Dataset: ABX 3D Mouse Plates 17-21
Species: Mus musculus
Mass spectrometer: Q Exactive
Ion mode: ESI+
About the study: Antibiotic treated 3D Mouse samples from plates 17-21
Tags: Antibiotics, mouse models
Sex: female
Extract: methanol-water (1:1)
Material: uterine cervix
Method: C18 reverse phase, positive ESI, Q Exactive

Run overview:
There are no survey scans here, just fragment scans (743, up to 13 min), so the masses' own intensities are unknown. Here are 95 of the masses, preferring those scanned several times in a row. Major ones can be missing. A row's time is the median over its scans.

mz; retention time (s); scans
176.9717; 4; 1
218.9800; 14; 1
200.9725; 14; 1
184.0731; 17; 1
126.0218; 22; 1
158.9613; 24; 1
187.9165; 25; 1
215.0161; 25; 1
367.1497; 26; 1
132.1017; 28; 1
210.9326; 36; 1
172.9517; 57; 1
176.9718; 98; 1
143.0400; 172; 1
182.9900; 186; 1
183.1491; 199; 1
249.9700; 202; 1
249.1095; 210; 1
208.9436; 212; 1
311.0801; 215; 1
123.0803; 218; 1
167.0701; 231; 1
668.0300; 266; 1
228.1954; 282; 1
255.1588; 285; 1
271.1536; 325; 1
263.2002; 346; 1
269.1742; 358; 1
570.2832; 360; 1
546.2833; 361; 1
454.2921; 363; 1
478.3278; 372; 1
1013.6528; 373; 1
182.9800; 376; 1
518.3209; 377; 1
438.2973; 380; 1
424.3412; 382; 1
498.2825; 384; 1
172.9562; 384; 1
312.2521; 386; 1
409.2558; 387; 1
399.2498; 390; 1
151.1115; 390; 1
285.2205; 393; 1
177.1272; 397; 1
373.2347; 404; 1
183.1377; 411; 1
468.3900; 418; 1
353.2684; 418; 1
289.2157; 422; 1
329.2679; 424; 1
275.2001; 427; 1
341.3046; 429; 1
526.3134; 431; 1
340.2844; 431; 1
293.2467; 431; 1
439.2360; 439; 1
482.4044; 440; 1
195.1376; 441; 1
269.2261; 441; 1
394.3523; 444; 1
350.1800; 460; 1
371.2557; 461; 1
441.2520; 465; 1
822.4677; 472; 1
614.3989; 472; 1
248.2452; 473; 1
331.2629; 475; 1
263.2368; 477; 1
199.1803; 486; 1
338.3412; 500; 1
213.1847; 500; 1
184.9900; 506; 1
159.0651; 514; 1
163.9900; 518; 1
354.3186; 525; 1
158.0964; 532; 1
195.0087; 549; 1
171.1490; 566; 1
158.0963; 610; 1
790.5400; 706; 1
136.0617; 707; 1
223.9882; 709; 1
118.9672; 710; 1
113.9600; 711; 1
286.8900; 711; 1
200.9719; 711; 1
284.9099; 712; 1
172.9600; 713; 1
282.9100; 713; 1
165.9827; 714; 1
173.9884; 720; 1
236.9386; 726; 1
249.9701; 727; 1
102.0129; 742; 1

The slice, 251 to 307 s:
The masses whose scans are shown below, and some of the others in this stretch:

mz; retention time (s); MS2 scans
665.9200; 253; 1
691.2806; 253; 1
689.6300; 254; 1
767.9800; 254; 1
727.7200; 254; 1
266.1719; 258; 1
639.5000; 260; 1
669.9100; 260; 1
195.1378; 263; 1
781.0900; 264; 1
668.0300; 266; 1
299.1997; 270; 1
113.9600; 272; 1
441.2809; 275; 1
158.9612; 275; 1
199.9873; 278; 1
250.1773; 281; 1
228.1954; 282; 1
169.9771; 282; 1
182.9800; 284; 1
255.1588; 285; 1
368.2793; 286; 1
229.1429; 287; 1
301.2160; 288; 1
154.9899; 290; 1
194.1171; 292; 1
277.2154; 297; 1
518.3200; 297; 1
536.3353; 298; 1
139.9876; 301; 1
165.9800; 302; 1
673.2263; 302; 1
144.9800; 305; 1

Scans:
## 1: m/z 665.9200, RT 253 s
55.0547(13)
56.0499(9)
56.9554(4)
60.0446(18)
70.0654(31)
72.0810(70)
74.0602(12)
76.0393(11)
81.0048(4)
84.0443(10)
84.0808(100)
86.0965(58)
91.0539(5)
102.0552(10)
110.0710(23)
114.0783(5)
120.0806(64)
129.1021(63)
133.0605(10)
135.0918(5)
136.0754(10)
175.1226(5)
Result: By mass alone: 136.0754 C8H10NO+, 135.0918 C8H11N2+, 129.1021 C6H13N2O+, 120.0806 C8H10N+, 110.0710 C5H8N3+, 102.0552 C4H8NO2+, 91.0539 C7H7+, 86.0965 C5H12N+, 84.0808 C5H10N+, 84.0443 C4H6NO+, 76.0393 C2H6NO2+, 74.0602 C3H8NO+, 72.0810 C4H10N+, 70.0654 C4H8N+, 60.0446 C2H6NO+, 56.0499 C3H6N+, 55.0547 C4H7+. No confident formula. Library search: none.

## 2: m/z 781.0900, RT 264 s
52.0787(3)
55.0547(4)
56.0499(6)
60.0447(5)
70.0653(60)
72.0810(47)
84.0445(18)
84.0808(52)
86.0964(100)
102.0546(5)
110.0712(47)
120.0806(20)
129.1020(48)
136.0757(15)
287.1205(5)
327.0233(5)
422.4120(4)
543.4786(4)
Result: By mass alone: 136.0757 C8H10NO+, 129.1020 C6H13N2O+, 120.0806 C8H10N+, 110.0712 C5H8N3+, 86.0964 C5H12N+, 84.0808 C5H10N+, 84.0445 C4H6NO+, 72.0810 C4H10N+, 70.0653 C4H8N+, 56.0499 C3H6N+. No confident formula. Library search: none.

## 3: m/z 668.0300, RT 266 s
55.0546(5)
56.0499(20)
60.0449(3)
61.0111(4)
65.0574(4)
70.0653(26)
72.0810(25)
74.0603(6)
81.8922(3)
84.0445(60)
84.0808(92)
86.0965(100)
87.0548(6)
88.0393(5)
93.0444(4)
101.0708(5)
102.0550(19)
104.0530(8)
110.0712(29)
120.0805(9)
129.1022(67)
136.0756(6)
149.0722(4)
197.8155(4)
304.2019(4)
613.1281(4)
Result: By mass alone: 136.0756 C8H10NO+, 129.1022 C6H13N2O+, 120.0805 C8H10N+, 110.0712 C5H8N3+, 102.0550 C4H8NO2+, 87.0548 C3H7N2O+, 86.0965 C5H12N+, 84.0808 C5H10N+, 84.0445 C4H6NO+, 74.0603 C3H8NO+, 72.0810 C4H10N+, 70.0653 C4H8N+, 56.0499 C3H6N+, 55.0546 C4H7+. No confident formula. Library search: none.

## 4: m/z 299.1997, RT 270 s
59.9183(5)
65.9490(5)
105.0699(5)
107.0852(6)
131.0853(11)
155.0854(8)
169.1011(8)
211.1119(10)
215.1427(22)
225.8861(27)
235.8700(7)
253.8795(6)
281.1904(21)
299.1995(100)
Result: Ion formula C20H27O2+; adduct and structure open. Estimated probability 0.92.
Possible structures (probability):
  0.14 CC(C)(O)c1ccc2c(c1)CCC1C(C)(C(=O)O)CCCC21C as [M+H-H2O]+
  0.04 CCC1CC2C3CCC4=CC(=O)CCC4=C3C=CC2(C)C1O as [M+H]+
  0.03 Sikkimenoid B, C=C1CCC2C(C3C(C)C(=O)C4=C(C(=O)C(C)C4)C13)C2(C)C as [M+H]+
  0.79 something else
Peaks:
  m/z 105.0699 C8H9+
  m/z 107.0852 C8H11+
  m/z 131.0853 C10H11+
  m/z 155.0854 C12H11+
  m/z 169.1011 C13H13+
  m/z 211.1119 C15H15O+
  m/z 215.1427 C15H19O+
  m/z 281.1904 C20H25O+
  m/z 299.1995 C20H27O2+ precursor

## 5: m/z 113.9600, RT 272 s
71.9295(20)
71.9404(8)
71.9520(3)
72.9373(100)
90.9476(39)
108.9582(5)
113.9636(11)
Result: Likely inorganic or metal-containing ion. Estimated probability 0.80.

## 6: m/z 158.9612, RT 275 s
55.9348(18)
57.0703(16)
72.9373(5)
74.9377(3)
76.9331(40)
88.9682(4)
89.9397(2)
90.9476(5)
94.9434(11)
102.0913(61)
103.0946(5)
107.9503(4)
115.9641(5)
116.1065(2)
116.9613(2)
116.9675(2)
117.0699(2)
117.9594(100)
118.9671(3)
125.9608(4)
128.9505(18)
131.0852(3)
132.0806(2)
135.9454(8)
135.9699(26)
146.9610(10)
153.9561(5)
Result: Likely inorganic or metal-containing ion. Estimated probability 0.80.

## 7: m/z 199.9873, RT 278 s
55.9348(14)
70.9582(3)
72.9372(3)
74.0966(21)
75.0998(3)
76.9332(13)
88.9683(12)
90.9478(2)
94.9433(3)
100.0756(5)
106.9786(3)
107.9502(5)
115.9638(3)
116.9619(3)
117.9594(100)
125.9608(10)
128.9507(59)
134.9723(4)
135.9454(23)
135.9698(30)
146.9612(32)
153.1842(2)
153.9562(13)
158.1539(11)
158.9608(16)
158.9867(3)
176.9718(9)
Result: Likely inorganic or metal-containing ion. Estimated probability 0.80.

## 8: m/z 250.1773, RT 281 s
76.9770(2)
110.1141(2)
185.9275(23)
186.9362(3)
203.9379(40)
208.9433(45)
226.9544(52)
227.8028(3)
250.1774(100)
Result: Ion formula C13H25NNaO2+; adduct and structure open. This ion alone may not settle the call. Some main peaks are unassigned, so the spectrum may be mixed.

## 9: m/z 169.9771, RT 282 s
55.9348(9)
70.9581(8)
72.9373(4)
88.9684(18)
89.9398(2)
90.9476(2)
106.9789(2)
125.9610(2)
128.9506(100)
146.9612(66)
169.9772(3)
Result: Likely inorganic or metal-containing ion. Estimated probability 0.80.

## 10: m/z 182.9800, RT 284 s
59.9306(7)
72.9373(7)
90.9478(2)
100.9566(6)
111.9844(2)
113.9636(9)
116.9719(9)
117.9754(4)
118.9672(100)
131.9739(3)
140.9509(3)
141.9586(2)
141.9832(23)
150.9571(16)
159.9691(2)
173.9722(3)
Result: Likely inorganic or metal-containing ion. Estimated probability 0.80.

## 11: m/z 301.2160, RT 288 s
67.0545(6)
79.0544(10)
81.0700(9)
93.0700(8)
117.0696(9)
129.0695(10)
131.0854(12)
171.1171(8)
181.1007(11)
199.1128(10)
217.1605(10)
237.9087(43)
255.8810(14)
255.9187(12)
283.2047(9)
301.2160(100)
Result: Ion formula probably C20H29O2+.

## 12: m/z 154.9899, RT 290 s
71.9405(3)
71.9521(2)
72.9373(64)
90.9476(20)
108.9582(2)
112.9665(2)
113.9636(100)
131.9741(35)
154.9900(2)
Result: Likely inorganic or metal-containing ion. Estimated probability 0.80.

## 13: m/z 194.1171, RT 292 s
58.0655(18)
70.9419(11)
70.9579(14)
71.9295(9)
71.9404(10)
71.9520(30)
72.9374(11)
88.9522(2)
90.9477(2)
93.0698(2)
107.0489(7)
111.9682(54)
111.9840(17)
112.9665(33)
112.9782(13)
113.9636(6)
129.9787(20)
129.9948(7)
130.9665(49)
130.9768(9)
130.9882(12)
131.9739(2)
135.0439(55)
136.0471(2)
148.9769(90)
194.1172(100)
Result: Ion formula C11H16NO2+; adduct and structure open. Some main peaks are unassigned, so the spectrum may be mixed.

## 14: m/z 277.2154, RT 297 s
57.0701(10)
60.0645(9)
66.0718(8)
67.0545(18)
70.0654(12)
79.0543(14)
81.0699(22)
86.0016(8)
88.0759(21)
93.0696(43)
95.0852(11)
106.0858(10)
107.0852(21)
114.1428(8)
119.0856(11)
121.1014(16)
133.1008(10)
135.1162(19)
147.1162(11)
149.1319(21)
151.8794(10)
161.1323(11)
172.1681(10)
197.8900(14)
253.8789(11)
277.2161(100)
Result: By mass alone: 161.1323 C12H17+, 149.1319 C11H17+, 147.1162 C11H15+, 135.1162 C10H15+, 133.1008 C10H13+, 121.1014 C9H13+, 119.0856 C9H11+, 107.0852 C8H11+, 95.0852 C7H11+, 93.0696 C7H9+, 81.0699 C6H9+, 79.0543 C6H7+, 70.0654 C4H8N+, 67.0545 C5H7+, 57.0701 C4H9+. No confident formula. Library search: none.

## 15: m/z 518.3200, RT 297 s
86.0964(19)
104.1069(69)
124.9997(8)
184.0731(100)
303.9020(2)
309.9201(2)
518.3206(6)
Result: By mass alone: 104.1069 C5H14NO+, 86.0964 C5H12N+. Candidate ion formulas, none certain: C24H50NNaO7P+, score 0.36. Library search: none.

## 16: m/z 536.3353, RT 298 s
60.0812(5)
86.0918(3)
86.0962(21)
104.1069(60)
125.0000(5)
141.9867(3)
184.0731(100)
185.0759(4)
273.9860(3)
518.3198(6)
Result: Tentatively the lipid LPC 18:2;O (C26H50NO8P, [M+H]+). Estimated probability 0.94.
Peaks:
  m/z 60.0812 C3H10N+
  m/z 86.0962 C5H12N+
  m/z 104.1069 C5H14NO+
  m/z 125.0000 C2H6O4P+
  m/z 184.0731 C5H15NO4P+

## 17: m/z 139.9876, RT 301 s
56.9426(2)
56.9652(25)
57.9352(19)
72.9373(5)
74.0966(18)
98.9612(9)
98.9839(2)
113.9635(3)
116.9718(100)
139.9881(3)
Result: Likely inorganic or metal-containing ion. Estimated probability 0.80.

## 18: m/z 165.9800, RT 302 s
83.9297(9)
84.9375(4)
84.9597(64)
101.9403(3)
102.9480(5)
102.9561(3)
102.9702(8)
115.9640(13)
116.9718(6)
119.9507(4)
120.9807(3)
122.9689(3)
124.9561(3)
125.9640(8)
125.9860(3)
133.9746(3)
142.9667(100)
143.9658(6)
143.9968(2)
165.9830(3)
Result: Likely inorganic or metal-containing ion. Estimated probability 0.80.

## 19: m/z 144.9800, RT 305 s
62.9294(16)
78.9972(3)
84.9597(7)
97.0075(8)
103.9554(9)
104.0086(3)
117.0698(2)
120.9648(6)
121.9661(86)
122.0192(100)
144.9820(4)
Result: Likely inorganic or metal-containing ion. Estimated probability 0.80.

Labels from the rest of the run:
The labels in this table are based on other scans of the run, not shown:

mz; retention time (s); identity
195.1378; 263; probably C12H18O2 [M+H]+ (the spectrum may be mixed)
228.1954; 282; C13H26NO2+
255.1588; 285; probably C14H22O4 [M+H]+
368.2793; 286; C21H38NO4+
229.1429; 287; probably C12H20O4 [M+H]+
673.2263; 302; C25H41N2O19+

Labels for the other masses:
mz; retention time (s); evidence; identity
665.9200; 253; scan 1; not assigned
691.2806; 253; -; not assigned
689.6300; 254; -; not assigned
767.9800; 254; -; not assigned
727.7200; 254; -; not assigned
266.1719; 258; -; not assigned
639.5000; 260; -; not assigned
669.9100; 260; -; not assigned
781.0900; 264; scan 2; not assigned
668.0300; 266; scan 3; not assigned
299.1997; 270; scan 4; C20H27O2+
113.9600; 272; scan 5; probably an inorganic or metal-containing ion
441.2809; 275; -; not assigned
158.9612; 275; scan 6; probably an inorganic or metal-containing ion
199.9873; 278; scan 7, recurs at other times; probably an inorganic or metal-containing ion (perhaps background, or a peak's tail)
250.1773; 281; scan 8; probably C13H25NNaO2+ (the spectrum may be mixed)
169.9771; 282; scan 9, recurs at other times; probably an inorganic or metal-containing ion (perhaps background, or a peak's tail)
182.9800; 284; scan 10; probably an inorganic or metal-containing ion
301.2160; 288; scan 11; tentatively C20H29O2+
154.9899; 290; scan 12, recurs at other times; probably an inorganic or metal-containing ion (perhaps background, or a peak's tail)
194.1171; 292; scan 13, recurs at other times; probably C11H16NO2+ (the spectrum may be mixed) (perhaps background, or a peak's tail)
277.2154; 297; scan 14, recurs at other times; not assigned (perhaps background, or a peak's tail)
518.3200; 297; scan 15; not assigned
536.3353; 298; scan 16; tentatively LPC 18:2;O, C26H50NO8P [M+H]+
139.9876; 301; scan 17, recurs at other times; probably an inorganic or metal-containing ion (perhaps background, or a peak's tail)
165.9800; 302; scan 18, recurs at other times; probably an inorganic or metal-containing ion (perhaps background, or a peak's tail)
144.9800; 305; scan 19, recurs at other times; probably an inorganic or metal-containing ion (perhaps background, or a peak's tail)